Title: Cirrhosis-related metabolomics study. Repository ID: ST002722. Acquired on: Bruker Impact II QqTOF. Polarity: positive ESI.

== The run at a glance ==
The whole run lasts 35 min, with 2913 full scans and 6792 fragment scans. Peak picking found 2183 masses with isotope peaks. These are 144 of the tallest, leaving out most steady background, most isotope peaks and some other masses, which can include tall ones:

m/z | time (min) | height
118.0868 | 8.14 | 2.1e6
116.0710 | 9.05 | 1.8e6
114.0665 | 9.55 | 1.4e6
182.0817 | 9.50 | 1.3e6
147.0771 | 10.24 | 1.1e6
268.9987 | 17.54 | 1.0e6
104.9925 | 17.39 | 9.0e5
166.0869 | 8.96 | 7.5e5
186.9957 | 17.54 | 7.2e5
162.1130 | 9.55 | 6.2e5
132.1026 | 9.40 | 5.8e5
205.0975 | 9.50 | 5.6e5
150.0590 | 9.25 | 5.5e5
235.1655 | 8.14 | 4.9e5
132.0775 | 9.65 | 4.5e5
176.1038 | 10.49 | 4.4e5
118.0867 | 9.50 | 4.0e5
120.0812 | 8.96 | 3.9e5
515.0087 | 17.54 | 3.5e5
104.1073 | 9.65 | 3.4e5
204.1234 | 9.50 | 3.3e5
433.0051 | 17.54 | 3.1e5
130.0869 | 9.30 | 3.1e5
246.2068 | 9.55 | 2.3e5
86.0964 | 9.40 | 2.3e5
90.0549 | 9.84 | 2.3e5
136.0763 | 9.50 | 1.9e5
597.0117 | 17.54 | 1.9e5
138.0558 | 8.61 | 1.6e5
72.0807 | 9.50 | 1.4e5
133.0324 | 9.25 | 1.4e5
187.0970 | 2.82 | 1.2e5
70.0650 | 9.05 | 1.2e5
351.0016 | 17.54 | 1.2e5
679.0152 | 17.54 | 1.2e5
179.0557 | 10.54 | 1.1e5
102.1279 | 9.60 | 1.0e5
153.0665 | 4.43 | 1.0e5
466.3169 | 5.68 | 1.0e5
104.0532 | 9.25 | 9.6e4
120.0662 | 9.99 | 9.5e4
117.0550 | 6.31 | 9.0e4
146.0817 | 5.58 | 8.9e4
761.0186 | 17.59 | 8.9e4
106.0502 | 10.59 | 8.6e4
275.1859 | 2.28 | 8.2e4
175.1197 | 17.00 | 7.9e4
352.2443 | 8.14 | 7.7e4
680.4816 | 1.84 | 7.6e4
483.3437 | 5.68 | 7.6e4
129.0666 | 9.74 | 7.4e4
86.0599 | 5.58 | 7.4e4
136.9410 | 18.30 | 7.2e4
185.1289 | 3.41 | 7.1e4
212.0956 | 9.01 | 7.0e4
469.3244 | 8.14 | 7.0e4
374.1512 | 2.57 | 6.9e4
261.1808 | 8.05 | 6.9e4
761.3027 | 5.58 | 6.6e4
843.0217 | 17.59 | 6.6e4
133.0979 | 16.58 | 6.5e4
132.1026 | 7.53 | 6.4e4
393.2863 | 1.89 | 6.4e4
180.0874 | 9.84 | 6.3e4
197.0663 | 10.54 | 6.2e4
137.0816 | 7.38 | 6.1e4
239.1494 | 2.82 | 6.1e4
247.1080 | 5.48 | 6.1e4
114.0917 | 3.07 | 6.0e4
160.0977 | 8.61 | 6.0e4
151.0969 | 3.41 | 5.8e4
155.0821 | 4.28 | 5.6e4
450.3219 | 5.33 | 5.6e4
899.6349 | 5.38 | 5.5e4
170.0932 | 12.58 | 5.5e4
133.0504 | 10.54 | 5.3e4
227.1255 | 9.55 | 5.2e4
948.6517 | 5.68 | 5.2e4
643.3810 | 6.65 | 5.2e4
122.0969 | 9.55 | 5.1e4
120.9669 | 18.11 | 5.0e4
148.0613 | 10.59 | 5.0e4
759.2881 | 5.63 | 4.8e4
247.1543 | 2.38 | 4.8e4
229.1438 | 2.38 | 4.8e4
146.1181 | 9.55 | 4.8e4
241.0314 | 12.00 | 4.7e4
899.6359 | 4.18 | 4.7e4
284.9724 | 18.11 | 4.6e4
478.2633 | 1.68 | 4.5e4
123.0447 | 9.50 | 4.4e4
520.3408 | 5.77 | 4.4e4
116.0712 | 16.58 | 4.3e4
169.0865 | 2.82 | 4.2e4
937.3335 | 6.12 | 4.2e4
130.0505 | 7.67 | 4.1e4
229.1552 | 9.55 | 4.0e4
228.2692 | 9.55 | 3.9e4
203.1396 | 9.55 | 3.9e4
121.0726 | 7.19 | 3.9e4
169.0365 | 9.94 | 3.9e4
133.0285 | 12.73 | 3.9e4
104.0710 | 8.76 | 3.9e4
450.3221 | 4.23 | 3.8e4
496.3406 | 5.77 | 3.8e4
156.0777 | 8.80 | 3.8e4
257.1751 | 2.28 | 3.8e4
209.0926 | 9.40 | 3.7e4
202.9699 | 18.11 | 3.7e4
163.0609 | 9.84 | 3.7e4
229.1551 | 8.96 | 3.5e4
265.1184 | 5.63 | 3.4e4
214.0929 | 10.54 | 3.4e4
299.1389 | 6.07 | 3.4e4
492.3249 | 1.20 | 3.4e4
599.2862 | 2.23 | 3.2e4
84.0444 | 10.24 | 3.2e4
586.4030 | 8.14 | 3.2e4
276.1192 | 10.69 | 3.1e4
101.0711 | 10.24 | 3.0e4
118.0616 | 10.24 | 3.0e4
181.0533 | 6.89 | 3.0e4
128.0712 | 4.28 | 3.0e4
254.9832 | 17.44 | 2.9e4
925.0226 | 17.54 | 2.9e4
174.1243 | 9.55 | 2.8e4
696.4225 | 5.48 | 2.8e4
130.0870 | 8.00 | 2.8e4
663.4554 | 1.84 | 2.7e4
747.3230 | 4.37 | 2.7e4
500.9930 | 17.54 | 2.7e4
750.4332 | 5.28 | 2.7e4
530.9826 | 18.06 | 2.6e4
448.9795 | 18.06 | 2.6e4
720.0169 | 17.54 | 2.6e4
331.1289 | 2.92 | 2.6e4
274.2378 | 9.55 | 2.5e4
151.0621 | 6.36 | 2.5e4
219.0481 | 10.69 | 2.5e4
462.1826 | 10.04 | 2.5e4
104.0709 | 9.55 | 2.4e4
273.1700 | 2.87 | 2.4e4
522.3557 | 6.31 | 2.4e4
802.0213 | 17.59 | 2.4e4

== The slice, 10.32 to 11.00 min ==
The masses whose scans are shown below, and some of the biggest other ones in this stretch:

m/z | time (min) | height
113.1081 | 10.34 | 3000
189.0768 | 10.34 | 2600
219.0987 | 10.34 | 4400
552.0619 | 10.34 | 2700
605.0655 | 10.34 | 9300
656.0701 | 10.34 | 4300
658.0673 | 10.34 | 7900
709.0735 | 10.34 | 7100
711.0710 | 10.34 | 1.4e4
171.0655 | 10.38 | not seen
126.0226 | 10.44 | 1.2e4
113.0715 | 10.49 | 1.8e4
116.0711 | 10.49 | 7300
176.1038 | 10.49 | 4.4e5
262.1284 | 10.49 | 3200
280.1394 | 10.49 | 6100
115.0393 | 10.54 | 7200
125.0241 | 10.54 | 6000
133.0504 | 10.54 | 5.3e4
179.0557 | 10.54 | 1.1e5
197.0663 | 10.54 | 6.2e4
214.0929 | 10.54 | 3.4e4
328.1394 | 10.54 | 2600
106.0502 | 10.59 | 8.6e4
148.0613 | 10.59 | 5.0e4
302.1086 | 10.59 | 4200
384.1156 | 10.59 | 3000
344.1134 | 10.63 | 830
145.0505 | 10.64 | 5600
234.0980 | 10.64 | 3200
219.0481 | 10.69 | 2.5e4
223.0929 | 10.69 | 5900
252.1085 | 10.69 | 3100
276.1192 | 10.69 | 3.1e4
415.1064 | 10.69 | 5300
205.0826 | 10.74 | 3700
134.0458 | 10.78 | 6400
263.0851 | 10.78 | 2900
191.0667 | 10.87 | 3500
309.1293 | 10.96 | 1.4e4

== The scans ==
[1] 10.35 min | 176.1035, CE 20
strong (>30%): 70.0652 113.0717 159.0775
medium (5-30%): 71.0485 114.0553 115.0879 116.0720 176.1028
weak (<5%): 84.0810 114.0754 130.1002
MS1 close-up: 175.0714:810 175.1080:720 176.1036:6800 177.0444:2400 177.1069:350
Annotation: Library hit: Citrulline; C6H13N3O3; [M+H]+; NC(=O)NCCCC(N)C(=O)O.
Annotated peaks:
70.0652: C4H8N+ (C2H6N2O3 lost)
113.0717: C5H9N2O+ (CH5NO2 lost)
114.0553: C5H8NO2+ (CH6N2O lost)
115.0879: C5H11N2O+ (CH3NO2 lost)
116.0720: C5H10NO2+ from *CCCC(N)C(=O)O
159.0775: C6H11N2O3+ (NH3 lost)
176.1028: C6H14N3O3+ (precursor)

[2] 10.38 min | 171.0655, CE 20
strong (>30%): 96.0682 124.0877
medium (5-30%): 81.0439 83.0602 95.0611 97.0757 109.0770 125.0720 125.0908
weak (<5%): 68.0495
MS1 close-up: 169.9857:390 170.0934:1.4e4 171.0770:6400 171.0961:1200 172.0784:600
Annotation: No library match. Formula: undetermined. Small ions: 95.0611 C5H7N2+.

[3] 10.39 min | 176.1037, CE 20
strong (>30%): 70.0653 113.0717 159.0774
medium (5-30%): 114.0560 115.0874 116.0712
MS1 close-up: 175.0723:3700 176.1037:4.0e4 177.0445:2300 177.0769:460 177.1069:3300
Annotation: [M+H]+ of Citrulline (C6H13N3O3); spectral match. NC(=O)NCCCC(N)C(=O)O.
Annotated peaks:
70.0653: C4H8N+ (C2H6N2O3 lost)
113.0717: C5H9N2O+ (CH5NO2 lost)
114.0560: C5H8NO2+ (CH6N2O lost)
115.0874: C5H11N2O+ (CH3NO2 lost)
116.0712: C5H10NO2+ from *CCCC(N)C(=O)O
159.0774: C6H11N2O3+ (NH3 lost)

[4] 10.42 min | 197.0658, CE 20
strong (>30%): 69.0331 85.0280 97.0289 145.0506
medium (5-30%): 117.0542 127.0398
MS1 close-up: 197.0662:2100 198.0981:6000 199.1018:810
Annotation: The ion is C6H13O7+. Confidence 0.99. Class: Organooxygen compounds.
Annotated peaks:
69.0331: C4H5O+
85.0280: C4H5O2+
97.0289: C5H5O2+
117.0542: C5H9O3+ (CH4O4 lost)
Possible structures for C6H12O7 [M+H]+ (probability):
0.14 6-(hydroperoxymethyl)oxane-2,3,4,5-tetrol, OOCC1OC(O)C(O)C(O)C1O
0.14 2-hydroperoxy-6-(hydroxymethyl)oxane-3,4,5-triol, OCC1OC(OO)C(O)C(O)C1O
0.08 3-hydroperoxy-6-(hydroxymethyl)oxane-2,4,5-triol, OCC1OC(O)C(OO)C(O)C1O
0.05 1-(dioxiran-3-yl)pentane-1,2,3,4,5-pentol, OCC(O)C(O)C(O)C(O)C1OO1
0.59 not listed

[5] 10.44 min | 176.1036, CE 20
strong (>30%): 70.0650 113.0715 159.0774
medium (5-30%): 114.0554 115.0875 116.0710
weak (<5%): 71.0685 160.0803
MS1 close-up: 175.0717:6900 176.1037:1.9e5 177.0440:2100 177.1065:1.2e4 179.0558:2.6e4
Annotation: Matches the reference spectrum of Citrulline. Formula C6H13N3O3, ion [M+H]+, structure NC(=O)NCCCC(N)C(=O)O.
Annotated peaks:
70.0650: C4H8N+ (C2H6N2O3 lost)
113.0715: C5H9N2O+ (CH5NO2 lost)
114.0554: C5H8NO2+ (CH6N2O lost)
115.0875: C5H11N2O+ (CH3NO2 lost)
116.0710: C5H10NO2+ from *CCCC(N)C(=O)O
159.0774: C6H11N2O3+ (NH3 lost)

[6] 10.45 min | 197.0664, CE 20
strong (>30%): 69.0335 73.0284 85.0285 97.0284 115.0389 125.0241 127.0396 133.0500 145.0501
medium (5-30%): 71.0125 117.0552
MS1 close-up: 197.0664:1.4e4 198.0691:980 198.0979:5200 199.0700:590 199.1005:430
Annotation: [M+H]+ of C6H12O7; probably Gluconic acid, O=C(O)C(O)C(O)C(O)C(O)CO or a near isomer. Confidence 0.79.
Annotated peaks:
69.0335: C4H5O+
71.0125: C3H3O2+
73.0284: C3H5O2+ (C3H8O5 lost)
85.0285: C4H5O2+
97.0284: C5H5O2+
115.0389: C5H7O3+
117.0552: C5H9O3+ (CH4O4 lost)
125.0241: C6H5O3+
133.0500: C5H9O4+ (CH2O2 + H2O lost)

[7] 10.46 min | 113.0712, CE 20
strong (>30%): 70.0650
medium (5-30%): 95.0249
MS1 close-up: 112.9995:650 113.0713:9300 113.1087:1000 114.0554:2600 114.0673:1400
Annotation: Elutes with scan 1, which has this ion among its fragments, so it may be a piece broken off in the ion source. From this scan alone: The ion is C5H9N2O+. May be an in-source fragment. Confidence 0.98.
Annotated peaks:
70.0650: C4H8N+ (HNCO lost)

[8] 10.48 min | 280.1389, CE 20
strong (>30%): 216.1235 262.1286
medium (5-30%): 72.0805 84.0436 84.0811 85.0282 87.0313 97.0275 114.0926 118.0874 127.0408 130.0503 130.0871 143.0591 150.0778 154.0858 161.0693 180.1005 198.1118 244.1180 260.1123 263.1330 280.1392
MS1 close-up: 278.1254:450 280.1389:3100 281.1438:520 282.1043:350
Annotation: Ion C11H22NO7+, likely [M+H]+ of C11H21NO7; structure open. Confidence 0.94.
Annotated peaks:
72.0805: C4H10N+
84.0436: C4H6NO+ (C7H16O6 lost)
84.0811: C5H10N+ (C6H12O7 lost)
85.0282: C4H5O2+ (C7H17NO5 lost)
97.0275: C5H5O2+
114.0926: C6H12NO+ (C5H10O6 lost)
118.0874: C5H12NO2+ (C6H10O5 lost)
127.0408: C6H7O3+
130.0503: C5H8NO3+ (C6H14O4 lost)
130.0871: C6H12NO2+ (C5H10O5 lost)
150.0778: C5H12NO4+ (C6H10O3 lost)
154.0858: C8H12NO2+
198.1118: C10H16NO3+
216.1235: C10H18NO4+ (CH2O2 + H2O lost)
244.1180: C11H18NO5+ (2 H2O lost)
262.1286: C11H20NO6+ (H2O lost)
280.1392: C11H22NO7+ (precursor)
Possible structures for C11H21NO7 [M+H]+ (probability):
0.22 CC(C)C(NCC(=O)C(O)C(O)C(O)CO)C(=O)O
0.20 N-(1-Deoxy-1-fructosyl)valine, CC(C)C(NCC1(O)OC(CO)C(O)C1O)C(=O)O
0.19 N-(1-deoxy-fructopyranos-1-yl)-valine betaine, CC(C)C(NCC1(O)OCC(O)C(O)C1O)C(=O)O
0.08 CC(C)C(NC(C=O)C(O)C(O)C(O)CO)C(=O)O
0.31 not listed

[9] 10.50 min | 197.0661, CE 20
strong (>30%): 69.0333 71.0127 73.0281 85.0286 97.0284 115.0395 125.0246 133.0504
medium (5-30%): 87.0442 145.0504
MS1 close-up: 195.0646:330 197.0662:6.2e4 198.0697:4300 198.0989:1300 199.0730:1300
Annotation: [M+H]+ of C6H12O7; probably Gluconic acid, O=C(O)C(O)C(O)C(O)C(O)CO or a near isomer. Confidence 0.82.
Annotated peaks:
69.0333: C4H5O+
71.0127: C3H3O2+
73.0281: C3H5O2+ (C3H8O5 lost)
85.0286: C4H5O2+
87.0442: C4H7O2+ (C2H6O5 lost)
97.0284: C5H5O2+
115.0395: C5H7O3+
125.0246: C6H5O3+
133.0504: C5H9O4+ (CH2O2 + H2O lost)

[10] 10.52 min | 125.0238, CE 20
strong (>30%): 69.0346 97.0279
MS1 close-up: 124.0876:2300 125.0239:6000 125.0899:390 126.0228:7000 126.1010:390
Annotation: Elutes with scan 6, which has this ion among its fragments, so it may be a piece broken off in the ion source. Going by this scan only: The ion is C6H5O3+. May be an in-source fragment. Confidence 0.94.
Annotated peaks:
69.0346: C4H5O+ (C2O2 lost)
97.0279: C5H5O2+ (CO lost)

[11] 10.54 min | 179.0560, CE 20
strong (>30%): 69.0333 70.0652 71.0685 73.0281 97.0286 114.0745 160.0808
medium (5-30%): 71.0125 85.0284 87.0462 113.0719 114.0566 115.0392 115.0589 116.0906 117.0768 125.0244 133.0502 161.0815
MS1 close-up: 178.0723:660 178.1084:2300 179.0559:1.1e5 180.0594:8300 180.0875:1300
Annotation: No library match. Formula: undetermined. Mass differences fit CH2O2 to 133.0502, 3 H2O to 125.0244, CH2O2 + H2O to 115.0392. Small ions: 114.0566 C5H8NO2+, 73.0281 C3H5O2+, 71.0125 C3H3O2+.

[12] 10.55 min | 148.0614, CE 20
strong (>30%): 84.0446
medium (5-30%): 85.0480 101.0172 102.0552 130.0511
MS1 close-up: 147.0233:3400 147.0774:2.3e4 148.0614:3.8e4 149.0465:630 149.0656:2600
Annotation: glutamic acid, C5H9NO4, [M+H]+, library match (level 2). SMILES NC(CCC(=O)O)C(=O)O.
Annotated peaks:
84.0446: C4H6NO+ (CH2O2 + H2O lost)
102.0552: C4H8NO2+ (CH2O2 lost)
130.0511: C5H8NO3+ (H2O lost)

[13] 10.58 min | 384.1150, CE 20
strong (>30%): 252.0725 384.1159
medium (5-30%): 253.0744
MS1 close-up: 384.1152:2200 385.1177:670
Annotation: Tentatively S-N6-succinyladenosine, O=C(O)CC(Nc1ncnc2c1ncn2C1OC(CO)C(O)C1O)C(=O)O or a related isomer (C14H17N5O8, [M+H]+). This scan alone may not settle the call. Confidence 0.67.
Possible structures for C14H17N5O8 [M+H]+ (probability):
0.14 S-N6-succinyladenosine, O=C(O)CC(Nc1ncnc2c1ncn2C1OC(CO)C(O)C1O)C(=O)O
0.86 not listed

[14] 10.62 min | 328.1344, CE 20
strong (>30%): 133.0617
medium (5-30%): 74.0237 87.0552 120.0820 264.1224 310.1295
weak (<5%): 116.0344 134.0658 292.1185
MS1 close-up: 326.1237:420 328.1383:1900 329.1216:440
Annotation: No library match. Tentative formulas, best first: C13H23NNaO7+, score 0.14. Small ions: 120.0820 C8H10N+, 87.0552 C3H7N2O+, 74.0237 C2H4NO2+.

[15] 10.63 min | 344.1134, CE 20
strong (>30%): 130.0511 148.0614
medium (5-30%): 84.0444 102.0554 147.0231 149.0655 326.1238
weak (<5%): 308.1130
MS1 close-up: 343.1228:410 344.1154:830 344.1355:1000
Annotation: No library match. Tentative formulas, best first: C18H18NO6+, score 0.81. Top candidate: [M+H]+ of C18H17NO6. Under C18H18NO6+: assigned ions: 148.0614 C5H10NO4+, 130.0511 C5H8NO3+, 102.0554 C4H8NO2+, 84.0444 C4H6NO+. The spectrum may be mixed.

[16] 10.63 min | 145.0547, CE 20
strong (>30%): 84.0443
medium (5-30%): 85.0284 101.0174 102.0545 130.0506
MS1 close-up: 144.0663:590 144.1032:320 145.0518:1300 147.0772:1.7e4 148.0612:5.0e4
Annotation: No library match. Formula: undetermined.

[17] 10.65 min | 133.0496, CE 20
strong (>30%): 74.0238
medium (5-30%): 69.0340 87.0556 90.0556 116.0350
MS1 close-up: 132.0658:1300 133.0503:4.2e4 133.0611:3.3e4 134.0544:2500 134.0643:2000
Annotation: Appears at about the same time as scan 6, whose fragments include this mass, so it may be a piece formed before the scan. From this scan alone: Ion formula probably C5H9O4+. Some main peaks are unassigned, so the spectrum may be mixed.

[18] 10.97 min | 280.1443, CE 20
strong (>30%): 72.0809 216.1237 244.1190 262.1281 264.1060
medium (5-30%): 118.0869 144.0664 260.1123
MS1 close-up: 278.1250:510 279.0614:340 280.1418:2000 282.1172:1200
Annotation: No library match. Formula: undetermined. Small ions: 118.0869 C5H12NO2+, 72.0809 C4H10N+.

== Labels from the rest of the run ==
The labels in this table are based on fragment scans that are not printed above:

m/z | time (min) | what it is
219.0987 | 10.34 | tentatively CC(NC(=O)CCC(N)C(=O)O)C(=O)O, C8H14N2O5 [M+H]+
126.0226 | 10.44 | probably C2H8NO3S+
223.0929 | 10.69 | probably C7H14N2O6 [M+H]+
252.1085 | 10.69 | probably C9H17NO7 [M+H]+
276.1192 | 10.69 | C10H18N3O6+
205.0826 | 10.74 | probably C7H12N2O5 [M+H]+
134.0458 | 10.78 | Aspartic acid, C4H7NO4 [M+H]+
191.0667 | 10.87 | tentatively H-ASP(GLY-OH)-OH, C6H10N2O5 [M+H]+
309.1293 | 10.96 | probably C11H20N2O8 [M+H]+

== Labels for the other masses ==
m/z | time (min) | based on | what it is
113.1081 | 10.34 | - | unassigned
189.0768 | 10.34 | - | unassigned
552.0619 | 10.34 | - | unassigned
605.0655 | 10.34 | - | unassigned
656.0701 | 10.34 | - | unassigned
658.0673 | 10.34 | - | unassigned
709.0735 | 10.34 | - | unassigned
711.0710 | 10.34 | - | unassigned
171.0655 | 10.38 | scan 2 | unassigned
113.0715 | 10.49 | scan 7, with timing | C5H9N2O+, probably an in-source fragment of the molecule that gives 176.1038 (putatively Citrulline)
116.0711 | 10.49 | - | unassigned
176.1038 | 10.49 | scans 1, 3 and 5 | putatively Citrulline, C6H13N3O3 [M+H]+
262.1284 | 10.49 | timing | probably [M+H-H2O]+ of the molecule that gives 280.1394 (C11H21NO7)
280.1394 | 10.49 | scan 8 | probably C11H21NO7 [M+H]+
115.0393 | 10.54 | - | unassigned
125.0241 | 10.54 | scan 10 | probably C6H5O3+
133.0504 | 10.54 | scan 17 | tentatively C5H9O4+ (the spectrum may be mixed)
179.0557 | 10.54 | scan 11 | unassigned
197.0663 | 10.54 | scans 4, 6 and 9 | likely Gluconic acid or an isomer, C6H12O7 [M+H]+
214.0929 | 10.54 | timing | probably [M+NH4]+ of the molecule that gives 197.0663 (likely Gluconic acid or an isomer)
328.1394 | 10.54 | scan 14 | unassigned
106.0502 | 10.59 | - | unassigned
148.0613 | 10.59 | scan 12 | putatively glutamic acid, C5H9NO4 [M+H]+
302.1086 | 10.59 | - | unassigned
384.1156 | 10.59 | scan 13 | tentatively S-N6-succinyladenosine or an isomer, C14H17N5O8 [M+H]+
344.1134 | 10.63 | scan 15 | unassigned
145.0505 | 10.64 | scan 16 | unassigned
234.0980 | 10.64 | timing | probably [M+H-H2O]+ of the molecule that gives 252.1085 (C9H17NO7)
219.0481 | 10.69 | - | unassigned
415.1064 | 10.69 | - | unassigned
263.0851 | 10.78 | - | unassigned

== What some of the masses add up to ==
- At 10.49 min, 2 masses probably come from one molecule, putatively Citrulline (C6H13N3O3): 176.1038 [M+H]+ and 113.0715 fragment.
- At 10.49 min, 2 masses probably come from one molecule, C11H21NO7: 280.1394 [M+H]+ and 262.1284 [M+H-H2O]+.
- At 10.54 min, 2 masses probably come from one molecule, likely Gluconic acid or an isomer (C6H12O7): 197.0663 [M+H]+ and 214.0929 [M+NH4]+.
- At 10.69 min, 2 masses probably come from one molecule, C9H17NO7: 252.1085 [M+H]+ and 234.0980 [M+H-H2O]+.